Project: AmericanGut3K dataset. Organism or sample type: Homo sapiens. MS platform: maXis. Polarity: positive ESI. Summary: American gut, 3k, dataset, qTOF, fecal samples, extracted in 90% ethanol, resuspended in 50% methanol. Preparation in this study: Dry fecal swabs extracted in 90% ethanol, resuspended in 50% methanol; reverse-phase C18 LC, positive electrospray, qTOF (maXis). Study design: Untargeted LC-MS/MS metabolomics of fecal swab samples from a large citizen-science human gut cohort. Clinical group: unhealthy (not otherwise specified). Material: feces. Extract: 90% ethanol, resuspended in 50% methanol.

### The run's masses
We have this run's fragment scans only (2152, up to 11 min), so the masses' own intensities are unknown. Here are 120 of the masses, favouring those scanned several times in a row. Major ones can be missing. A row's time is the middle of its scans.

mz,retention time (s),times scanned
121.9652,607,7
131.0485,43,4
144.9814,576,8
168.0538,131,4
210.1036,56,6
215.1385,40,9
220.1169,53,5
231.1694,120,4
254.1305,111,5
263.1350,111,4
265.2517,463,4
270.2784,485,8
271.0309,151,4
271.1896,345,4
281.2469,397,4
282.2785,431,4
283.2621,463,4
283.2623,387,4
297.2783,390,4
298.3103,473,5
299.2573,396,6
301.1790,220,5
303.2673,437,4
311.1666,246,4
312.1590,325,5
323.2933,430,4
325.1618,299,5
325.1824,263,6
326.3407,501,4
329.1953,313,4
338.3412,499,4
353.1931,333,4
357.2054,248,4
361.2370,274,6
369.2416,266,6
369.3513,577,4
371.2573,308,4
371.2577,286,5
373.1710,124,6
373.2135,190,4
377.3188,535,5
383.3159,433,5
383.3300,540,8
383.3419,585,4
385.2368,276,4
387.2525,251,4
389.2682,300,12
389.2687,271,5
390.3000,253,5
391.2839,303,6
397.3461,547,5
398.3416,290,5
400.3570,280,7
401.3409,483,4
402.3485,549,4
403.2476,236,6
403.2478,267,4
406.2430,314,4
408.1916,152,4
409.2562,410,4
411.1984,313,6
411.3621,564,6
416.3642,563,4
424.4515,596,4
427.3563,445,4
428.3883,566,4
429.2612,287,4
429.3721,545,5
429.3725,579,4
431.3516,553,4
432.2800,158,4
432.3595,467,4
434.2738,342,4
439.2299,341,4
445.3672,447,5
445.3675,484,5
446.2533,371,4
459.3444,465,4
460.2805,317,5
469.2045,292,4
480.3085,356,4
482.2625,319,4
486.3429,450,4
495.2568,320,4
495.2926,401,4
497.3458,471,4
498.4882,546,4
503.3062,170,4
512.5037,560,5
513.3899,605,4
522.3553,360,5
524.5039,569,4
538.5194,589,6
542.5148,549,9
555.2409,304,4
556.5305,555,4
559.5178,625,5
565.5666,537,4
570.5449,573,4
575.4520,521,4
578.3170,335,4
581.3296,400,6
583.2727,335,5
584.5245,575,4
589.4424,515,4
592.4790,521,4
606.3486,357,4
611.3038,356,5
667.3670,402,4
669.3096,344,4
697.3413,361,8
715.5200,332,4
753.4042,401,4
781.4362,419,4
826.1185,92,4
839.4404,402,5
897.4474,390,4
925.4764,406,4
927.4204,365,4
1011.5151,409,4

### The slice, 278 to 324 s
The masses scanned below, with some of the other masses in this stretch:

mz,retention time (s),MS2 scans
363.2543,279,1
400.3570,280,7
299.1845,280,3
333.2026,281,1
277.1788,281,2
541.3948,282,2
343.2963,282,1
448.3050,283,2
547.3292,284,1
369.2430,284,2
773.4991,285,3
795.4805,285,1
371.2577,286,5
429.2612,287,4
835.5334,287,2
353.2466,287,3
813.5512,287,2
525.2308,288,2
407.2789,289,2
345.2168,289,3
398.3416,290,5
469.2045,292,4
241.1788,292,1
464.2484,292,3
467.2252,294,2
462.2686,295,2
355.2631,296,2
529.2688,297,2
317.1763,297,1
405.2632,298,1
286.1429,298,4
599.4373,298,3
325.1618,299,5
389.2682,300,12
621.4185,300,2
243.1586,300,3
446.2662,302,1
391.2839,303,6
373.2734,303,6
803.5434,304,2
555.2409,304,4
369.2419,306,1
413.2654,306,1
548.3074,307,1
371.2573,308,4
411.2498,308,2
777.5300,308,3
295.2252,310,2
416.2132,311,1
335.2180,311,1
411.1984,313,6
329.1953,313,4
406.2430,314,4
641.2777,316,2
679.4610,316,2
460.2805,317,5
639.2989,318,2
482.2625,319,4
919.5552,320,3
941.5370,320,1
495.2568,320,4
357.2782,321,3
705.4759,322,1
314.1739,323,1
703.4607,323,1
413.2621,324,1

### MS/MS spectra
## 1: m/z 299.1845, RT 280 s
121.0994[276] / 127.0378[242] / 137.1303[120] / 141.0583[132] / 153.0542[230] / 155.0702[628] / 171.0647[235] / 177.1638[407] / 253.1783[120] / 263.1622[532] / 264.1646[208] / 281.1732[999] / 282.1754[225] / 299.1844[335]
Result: Ion formula probably C16H27O5+.
Annotated peaks:
  299.1844 C16H27O5+ precursor
  281.1732 C16H25O4+ loss of H2O
  263.1622 C16H23O3+ loss of 2 H2O
  253.1783 C15H25O3+ loss of CH2O2
  177.1638 C13H21+ loss of C3H6O5
  171.0647 C8H11O4+ loss of C8H16O
  155.0702 C8H11O3+ loss of C8H16O2
  153.0542 C8H9O3+ loss of C8H18O2
  127.0378 C6H7O3+ loss of C10H20O2

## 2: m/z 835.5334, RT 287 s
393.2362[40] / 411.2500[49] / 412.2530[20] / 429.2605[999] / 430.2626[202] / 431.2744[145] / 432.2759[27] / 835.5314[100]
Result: Ion formula probably C48H76NaO10+. Likely class: Steroids and steroid derivatives.

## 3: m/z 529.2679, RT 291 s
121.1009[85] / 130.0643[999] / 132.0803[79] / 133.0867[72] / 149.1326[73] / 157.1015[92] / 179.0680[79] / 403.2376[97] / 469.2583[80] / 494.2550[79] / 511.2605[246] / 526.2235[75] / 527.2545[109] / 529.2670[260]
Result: Ion formula probably C32H37N2O5+.
Annotated peaks:
  529.2670 C32H37N2O5+ precursor
  149.1326 C11H17+
  132.0803 C9H10N+
  130.0643 C9H8N+
  121.1009 C9H13+

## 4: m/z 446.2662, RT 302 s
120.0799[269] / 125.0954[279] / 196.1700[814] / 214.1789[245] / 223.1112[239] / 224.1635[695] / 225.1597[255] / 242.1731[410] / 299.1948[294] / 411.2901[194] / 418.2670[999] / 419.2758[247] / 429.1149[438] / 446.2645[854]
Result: Fragments with one fitting formula: 120.0799 C8H10N+. No confident formula. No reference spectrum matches.

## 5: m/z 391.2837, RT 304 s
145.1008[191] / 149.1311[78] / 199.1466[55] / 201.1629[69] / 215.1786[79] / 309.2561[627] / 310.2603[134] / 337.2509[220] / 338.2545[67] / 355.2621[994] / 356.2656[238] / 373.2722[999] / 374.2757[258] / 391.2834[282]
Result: Putatively 12-Ketolithocholic acid (C24H38O4, [M+H]+): CC(CCC(=O)O)C1CCC2C3CCC4CC(O)CCC4(C)C3CC(=O)C12C. Class: Lipids and lipid-like molecules > Steroids and steroid derivatives.
Annotated peaks:
  391.2834 C24H39O4+ precursor
  373.2722 C24H37O3+ loss of H2O
  355.2621 C24H35O2+ loss of 2 H2O
  337.2509 C24H33O+ loss of 3 H2O
  309.2561 C23H33+
  215.1786 C16H23+ loss of C8H16O4
  201.1629 C15H21+ loss of C9H18O4
  199.1466 C15H19+ loss of C9H20O4
  149.1311 C11H17+
  145.1008 C11H13+

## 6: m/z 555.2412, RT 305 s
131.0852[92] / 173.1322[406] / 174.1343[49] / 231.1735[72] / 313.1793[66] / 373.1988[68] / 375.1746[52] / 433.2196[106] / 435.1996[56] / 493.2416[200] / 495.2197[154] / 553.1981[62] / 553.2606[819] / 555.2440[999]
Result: Mass differences fit C2H4O2 to 495.2197. Fragments with one fitting formula: 173.1322 C13H17+, 131.0852 C10H11+. No confident formula. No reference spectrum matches.

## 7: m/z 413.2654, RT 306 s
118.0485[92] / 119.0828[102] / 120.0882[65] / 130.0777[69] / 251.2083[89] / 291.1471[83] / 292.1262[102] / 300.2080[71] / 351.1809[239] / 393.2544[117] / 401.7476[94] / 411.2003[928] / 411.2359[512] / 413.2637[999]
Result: Comes out with scan 5, and together they fit one molecule, C24H38O4, as [M+H]+ there and [M+Na]+ here. That would make the ion C24H38NaO4+.

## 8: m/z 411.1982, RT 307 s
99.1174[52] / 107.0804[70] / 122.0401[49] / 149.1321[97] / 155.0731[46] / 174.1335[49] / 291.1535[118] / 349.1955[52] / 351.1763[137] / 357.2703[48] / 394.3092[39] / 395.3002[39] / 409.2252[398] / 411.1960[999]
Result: Ion formula probably C19H32NaO8+.

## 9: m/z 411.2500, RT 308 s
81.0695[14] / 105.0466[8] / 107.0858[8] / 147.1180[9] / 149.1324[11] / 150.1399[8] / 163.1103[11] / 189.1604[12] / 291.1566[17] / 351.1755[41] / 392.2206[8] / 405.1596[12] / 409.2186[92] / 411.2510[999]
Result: Ion formula probably C24H36NaO4+.

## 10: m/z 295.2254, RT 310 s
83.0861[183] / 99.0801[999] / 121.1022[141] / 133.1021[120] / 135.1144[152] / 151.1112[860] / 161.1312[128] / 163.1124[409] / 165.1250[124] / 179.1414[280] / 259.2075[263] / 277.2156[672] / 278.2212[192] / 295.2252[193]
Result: A weak lead: FA 18:3;O, C18H30O3, [M+H]+.
Annotated peaks:
  295.2252 C18H31O3+ precursor
  277.2156 C18H29O2+ loss of H2O
  179.1414 C12H19O+ loss of C6H12O2
  161.1312 C12H17+ loss of C6H14O3
  151.1112 C10H15O+ loss of C8H16O2
  99.0801 C6H11O+ loss of C12H20O2
  83.0861 C6H11+

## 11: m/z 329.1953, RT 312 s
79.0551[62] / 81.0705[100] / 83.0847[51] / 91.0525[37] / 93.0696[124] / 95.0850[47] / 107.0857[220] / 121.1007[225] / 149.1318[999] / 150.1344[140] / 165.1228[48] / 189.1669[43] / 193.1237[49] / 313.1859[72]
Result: C17H29O6+; most likely C17H28O6 as [M+H]+. No structure assigned. Likely class: Carboxylic acids and derivatives.
Annotated peaks:
  149.1318 C11H17+ loss of C6H12O6
  121.1007 C9H13+
  107.0857 C8H11+
  95.0850 C7H11+
  93.0696 C7H9+
  83.0847 C6H11+

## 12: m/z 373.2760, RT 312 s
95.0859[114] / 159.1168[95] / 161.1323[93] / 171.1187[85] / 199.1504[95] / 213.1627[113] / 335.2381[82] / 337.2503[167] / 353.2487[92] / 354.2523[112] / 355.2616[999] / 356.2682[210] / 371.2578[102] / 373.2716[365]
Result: Comes out with scan 5, and together they fit one molecule, C24H38O4, as [M+H]+ there and [M+H-H2O]+ here. The ion is then C24H37O3+.
Annotated peaks:
  373.2716 C24H37O3+ precursor
  356.2682 C24H36O2+•
  355.2616 C24H35O2+ loss of H2O
  354.2523 C24H34O2+•
  337.2503 C24H33O+ loss of 2 H2O
  213.1627 C16H21+ loss of C8H16O3
  161.1323 C12H17+
  159.1168 C12H15+
  95.0859 C7H11+

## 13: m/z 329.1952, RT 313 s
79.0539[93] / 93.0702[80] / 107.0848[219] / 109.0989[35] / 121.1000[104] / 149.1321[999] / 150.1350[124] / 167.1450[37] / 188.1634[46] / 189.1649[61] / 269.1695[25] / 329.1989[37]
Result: C17H29O6+; most likely C17H28O6 as [M+H]+. No structure assigned. Likely class: Carboxylic acids and derivatives.
Annotated peaks:
  149.1321 C11H17+ loss of C6H12O6
  121.1000 C9H13+
  107.0848 C8H11+
  93.0702 C7H9+
  79.0539 C6H7+

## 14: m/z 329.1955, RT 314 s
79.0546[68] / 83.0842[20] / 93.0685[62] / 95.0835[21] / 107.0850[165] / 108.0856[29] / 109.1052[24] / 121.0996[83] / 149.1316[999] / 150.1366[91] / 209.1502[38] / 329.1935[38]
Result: C17H29O6+; most likely C17H28O6 as [M+H]+. No structure assigned. Likely class: Carboxylic acids and derivatives.
Annotated peaks:
  329.1935 C17H29O6+ precursor
  149.1316 C11H17+ loss of C6H12O6
  121.0996 C9H13+
  107.0850 C8H11+
  93.0685 C7H9+
  79.0546 C6H7+

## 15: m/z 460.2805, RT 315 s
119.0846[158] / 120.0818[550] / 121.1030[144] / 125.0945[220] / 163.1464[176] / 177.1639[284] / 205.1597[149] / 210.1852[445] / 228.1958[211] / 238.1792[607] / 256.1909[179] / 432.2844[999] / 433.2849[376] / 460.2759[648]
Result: C25H38N3O5+; most likely C25H37N3O5 as [M+H]+. No structure assigned. This scan alone may not settle the call.
Annotated peaks:
  460.2759 C25H38N3O5+ precursor
  432.2844 C24H38N3O4+ loss of CO
  256.1909 C14H26NO3+
  238.1792 C14H24NO2+
  228.1958 C13H26NO2+
  210.1852 C13H24NO+
  177.1639 C13H21+
  163.1464 C12H19+
  125.0945 C8H13O+
  119.0846 C9H11+

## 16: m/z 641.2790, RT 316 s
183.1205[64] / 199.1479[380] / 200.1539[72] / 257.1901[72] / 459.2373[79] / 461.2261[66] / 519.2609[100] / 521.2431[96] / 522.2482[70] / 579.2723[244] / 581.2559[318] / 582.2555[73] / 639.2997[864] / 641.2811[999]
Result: Mass differences fit C2H4O2 to 581.2559. No confident formula. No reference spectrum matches.

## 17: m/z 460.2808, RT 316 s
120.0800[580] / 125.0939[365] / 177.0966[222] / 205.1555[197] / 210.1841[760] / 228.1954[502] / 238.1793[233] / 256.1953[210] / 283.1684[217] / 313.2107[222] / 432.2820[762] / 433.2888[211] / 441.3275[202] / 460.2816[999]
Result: C25H38N3O5+; most likely C25H37N3O5 as [M+H]+. No structure assigned. This scan alone may not settle the call.
Annotated peaks:
  460.2816 C25H38N3O5+ precursor
  432.2820 C24H38N3O4+ loss of CO
  313.2107 C16H29N2O4+ loss of C9H9NO
  283.1684 C19H23O2+ loss of C6H15N3O3
  238.1793 C14H24NO2+
  228.1954 C13H26NO2+
  210.1841 C13H24NO+
  205.1555 C12H19N3+•
  120.0800 C8H10N+

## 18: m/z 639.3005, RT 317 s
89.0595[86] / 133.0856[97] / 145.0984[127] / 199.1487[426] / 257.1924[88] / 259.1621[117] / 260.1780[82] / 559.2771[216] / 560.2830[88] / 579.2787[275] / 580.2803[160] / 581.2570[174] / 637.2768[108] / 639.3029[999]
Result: Mass differences fit C2H4O2 to 579.2787. Fragments with one fitting formula: 133.0856 C6H13O3+, 89.0595 C4H9O2+. No confident formula. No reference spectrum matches.

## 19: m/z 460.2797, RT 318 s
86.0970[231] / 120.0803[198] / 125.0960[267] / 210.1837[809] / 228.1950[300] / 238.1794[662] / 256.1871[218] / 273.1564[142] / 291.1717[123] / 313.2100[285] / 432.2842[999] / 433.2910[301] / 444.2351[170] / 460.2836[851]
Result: Mass differences fit CO to 432.2842. Fragments with one fitting formula: 125.0960 C8H13O+, 120.0803 C8H10N+, 86.0970 C5H12N+. Tentative formulas, best first: C21H44NNaO6P+, score 0.15. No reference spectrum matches.

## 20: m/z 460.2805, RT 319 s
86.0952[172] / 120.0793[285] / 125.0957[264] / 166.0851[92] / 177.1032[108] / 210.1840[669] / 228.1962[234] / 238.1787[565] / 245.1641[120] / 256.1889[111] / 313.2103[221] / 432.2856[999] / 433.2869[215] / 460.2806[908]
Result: C25H38N3O5+; most likely C25H37N3O5 as [M+H]+. No structure assigned.
Annotated peaks:
  460.2806 C25H38N3O5+ precursor
  432.2856 C24H38N3O4+ loss of CO
  313.2103 C16H29N2O4+ loss of C9H9NO
  256.1889 C14H26NO3+
  245.1641 C15H21N2O+
  238.1787 C14H24NO2+
  210.1840 C13H24NO+
  166.0851 C9H12NO2+
  125.0957 C8H13O+
  120.0793 C8H10N+
  86.0952 C5H12N+

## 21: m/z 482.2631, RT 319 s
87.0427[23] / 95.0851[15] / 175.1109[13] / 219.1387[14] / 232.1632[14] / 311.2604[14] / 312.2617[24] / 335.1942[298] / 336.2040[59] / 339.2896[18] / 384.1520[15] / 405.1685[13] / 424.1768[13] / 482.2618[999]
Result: Appears at about the same time as scan 15, and the two masses fit one molecule, C25H37N3O5, as [M+H]+ there and [M+Na]+ here. So this ion is probably C25H37N3NaO5+.
Annotated peaks:
  482.2618 C25H37N3NaO5+ precursor
  384.1520 C18H23N3NaO5+ loss of C7H14
  232.1632 C10H22N3O3+
  175.1109 C12H15O+
  95.0851 C7H11+
  87.0427 C4H7O2+

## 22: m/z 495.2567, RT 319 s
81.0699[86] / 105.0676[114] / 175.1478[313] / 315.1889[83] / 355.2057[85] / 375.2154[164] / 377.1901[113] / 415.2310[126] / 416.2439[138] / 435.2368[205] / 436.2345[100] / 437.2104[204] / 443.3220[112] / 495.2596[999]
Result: Fragments with one fitting formula: 81.0699 C6H9+. No confident formula. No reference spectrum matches.

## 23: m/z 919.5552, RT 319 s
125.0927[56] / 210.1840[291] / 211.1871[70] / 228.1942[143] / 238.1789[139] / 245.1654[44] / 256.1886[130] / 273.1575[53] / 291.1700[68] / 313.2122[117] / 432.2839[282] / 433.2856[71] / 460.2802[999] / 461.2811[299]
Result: Comes out with scan 15, and the two masses fit one molecule, C25H37N3O5, as [M+H]+ there and [2M+H]+ here. So this ion is probably C50H75N6O10+.
Annotated peaks:
  432.2839 C24H38N3O4+
  291.1700 C16H23N2O3+
  273.1575 C16H21N2O2+
  256.1886 C14H26NO3+
  238.1789 C14H24NO2+
  228.1942 C13H26NO2+
  210.1840 C13H24NO+

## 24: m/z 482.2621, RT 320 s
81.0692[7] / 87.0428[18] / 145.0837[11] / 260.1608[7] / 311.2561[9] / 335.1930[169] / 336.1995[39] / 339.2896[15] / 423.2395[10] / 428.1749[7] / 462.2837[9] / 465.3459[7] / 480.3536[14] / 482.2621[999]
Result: Elutes with scan 15, and the two masses fit one molecule, C25H37N3O5, as [M+H]+ there and [M+Na]+ here. The ion is then C25H37N3NaO5+.
Annotated peaks:
  482.2621 C25H37N3NaO5+ precursor
  311.2561 C19H35O3+ loss of C6H2N3NaO2
  87.0428 C4H7O2+

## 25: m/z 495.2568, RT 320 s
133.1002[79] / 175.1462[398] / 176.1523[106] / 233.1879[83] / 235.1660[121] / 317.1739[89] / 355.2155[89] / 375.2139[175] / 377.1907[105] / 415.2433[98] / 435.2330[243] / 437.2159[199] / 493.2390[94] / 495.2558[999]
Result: Ion formula probably C24H40NaO9+. This scan alone may not settle the call.
Annotated peaks:
  495.2558 C24H40NaO9+ precursor
  435.2330 C22H36NaO7+ loss of C2H4O2
  415.2433 C23H36NaO5+ loss of CH4O4
  377.1907 C19H30NaO6+ loss of C5H10O3
  235.1660 C13H24NaO2+
  233.1879 C16H25O+
  175.1462 C13H19+
  133.1002 C10H13+

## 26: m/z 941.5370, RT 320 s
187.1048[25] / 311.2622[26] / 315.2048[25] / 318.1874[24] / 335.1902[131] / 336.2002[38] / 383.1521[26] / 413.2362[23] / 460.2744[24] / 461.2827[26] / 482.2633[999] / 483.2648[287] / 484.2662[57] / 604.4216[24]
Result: Appears at about the same time as scan 15, and the two masses fit one molecule, C25H37N3O5, as [M+H]+ there and [2M+Na]+ here. So this ion is probably C50H74N6NaO10+.

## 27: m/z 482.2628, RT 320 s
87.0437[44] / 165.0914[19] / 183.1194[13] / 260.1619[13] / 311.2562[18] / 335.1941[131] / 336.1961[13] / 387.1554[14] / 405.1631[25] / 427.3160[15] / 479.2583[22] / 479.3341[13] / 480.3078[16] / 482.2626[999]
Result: Comes out with scan 15, and together they fit one molecule, C25H37N3O5, as [M+H]+ there and [M+Na]+ here. So this ion is probably C25H37N3NaO5+.
Annotated peaks:
  482.2626 C25H37N3NaO5+ precursor
  311.2562 C19H35O3+ loss of C6H2N3NaO2
  87.0437 C4H7O2+

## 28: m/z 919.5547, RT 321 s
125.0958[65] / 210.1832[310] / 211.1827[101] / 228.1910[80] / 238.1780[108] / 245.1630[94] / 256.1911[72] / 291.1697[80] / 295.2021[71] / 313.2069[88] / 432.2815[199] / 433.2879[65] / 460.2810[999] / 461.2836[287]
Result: Appears at about the same time as scan 15, and the two masses fit one molecule, C25H37N3O5, as [M+H]+ there and [2M+H]+ here. So this ion is probably C50H75N6O10+.
Annotated peaks:
  313.2069 C11H29N4O6+
  291.1697 C16H23N2O3+
  245.1630 C15H21N2O+
  238.1780 C14H24NO2+
  210.1832 C13H24NO+
  125.0958 C8H13O+

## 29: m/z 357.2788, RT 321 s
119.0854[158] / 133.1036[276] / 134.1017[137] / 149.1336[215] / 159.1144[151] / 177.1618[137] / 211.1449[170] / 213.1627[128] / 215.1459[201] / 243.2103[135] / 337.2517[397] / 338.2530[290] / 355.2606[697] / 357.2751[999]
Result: Ion formula probably C24H37O2+.

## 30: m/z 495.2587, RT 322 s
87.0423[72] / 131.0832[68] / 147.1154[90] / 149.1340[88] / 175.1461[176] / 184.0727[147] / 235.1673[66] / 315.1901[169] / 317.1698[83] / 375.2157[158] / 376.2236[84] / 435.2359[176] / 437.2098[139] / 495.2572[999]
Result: Mass differences fit C2H4O2 to 435.2359. Fragments with one fitting formula: 147.1154 C11H15+. No confident formula. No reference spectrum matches.

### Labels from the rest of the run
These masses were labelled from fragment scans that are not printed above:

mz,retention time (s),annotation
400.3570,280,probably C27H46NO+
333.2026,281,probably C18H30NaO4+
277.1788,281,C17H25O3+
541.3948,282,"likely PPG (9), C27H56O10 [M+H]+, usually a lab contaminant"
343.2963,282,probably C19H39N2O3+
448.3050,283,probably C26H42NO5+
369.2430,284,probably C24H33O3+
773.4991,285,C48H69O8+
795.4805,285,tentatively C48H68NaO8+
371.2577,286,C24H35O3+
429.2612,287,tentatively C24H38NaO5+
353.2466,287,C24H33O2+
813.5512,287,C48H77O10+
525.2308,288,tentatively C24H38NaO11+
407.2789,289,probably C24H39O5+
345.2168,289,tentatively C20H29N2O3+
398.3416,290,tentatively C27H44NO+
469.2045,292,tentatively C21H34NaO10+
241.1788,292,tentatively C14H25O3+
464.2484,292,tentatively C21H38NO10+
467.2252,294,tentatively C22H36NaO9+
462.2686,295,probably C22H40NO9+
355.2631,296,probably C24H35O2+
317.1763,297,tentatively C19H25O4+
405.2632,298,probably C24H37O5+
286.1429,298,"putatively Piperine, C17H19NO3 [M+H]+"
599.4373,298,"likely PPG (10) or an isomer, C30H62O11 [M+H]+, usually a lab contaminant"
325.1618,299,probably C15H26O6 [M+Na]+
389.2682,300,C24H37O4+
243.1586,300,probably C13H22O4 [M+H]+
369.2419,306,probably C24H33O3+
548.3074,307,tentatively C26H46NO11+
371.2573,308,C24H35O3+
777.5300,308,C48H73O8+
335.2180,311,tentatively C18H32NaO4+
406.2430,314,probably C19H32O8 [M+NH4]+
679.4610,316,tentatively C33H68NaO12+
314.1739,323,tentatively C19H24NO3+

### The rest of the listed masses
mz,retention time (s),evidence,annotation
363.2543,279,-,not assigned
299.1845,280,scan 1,tentatively C16H27O5+
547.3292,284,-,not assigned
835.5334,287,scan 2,tentatively C48H76NaO10+
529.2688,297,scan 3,tentatively C32H37N2O5+
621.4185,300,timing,"probably [M+Na]+ of the molecule that gives 599.4373 (likely PPG (10) or an isomer), usually a lab contaminant"
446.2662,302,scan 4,not assigned
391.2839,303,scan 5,"putatively 12-Ketolithocholic acid, C24H38O4 [M+H]+"
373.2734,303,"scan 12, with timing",probably [M+H-H2O]+ of the molecule that gives 391.2839 (putatively 12-Ketolithocholic acid)
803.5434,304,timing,probably [2M+Na]+ of the molecule that gives 391.2839 (putatively 12-Ketolithocholic acid)
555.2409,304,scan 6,not assigned
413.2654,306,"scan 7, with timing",probably [M+Na]+ of the molecule that gives 391.2839 (putatively 12-Ketolithocholic acid)
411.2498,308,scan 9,tentatively C24H36NaO4+
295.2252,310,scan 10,"tentatively FA 18:3;O, C18H30O3 [M+H]+"
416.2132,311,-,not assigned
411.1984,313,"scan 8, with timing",probably [M+Na]+ of the molecule that gives 406.2430 (C19H32O8)
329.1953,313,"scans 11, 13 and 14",probably C17H28O6 [M+H]+
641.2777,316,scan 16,not assigned
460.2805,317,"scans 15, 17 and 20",probably C25H37N3O5 [M+H]+
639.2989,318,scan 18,not assigned
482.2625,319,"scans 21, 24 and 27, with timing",probably [M+Na]+ of the molecule that gives 460.2805 (C25H37N3O5)
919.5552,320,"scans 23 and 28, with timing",probably [2M+H]+ of the molecule that gives 460.2805 (C25H37N3O5)
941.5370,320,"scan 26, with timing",probably [2M+Na]+ of the molecule that gives 460.2805 (C25H37N3O5)
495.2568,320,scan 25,tentatively C24H40NaO9+
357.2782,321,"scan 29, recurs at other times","tentatively C24H37O2+ (perhaps background, or a peak's tail)"
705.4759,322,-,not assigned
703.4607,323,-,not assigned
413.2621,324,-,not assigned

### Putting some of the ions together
- At 298 s, 2 masses probably come from one molecule, likely PPG (10) or an isomer (C30H62O11), usually a lab contaminant: 599.4373 [M+H]+ and 621.4185 [M+Na]+.
- At 303 s, 4 masses probably come from one molecule, putatively 12-Ketolithocholic acid (C24H38O4): 391.2839 [M+H]+, 413.2654 [M+Na]+, 373.2734 [M+H-H2O]+ and 803.5434 [2M+Na]+.
- At 314 s, 2 masses probably come from one molecule, C19H32O8: 406.2430 [M+NH4]+ and 411.1984 [M+Na]+.
- At 317 s, 4 masses probably come from one molecule, C25H37N3O5: 460.2805 [M+H]+, 482.2625 [M+Na]+, 919.5552 [2M+H]+ and 941.5370 [2M+Na]+.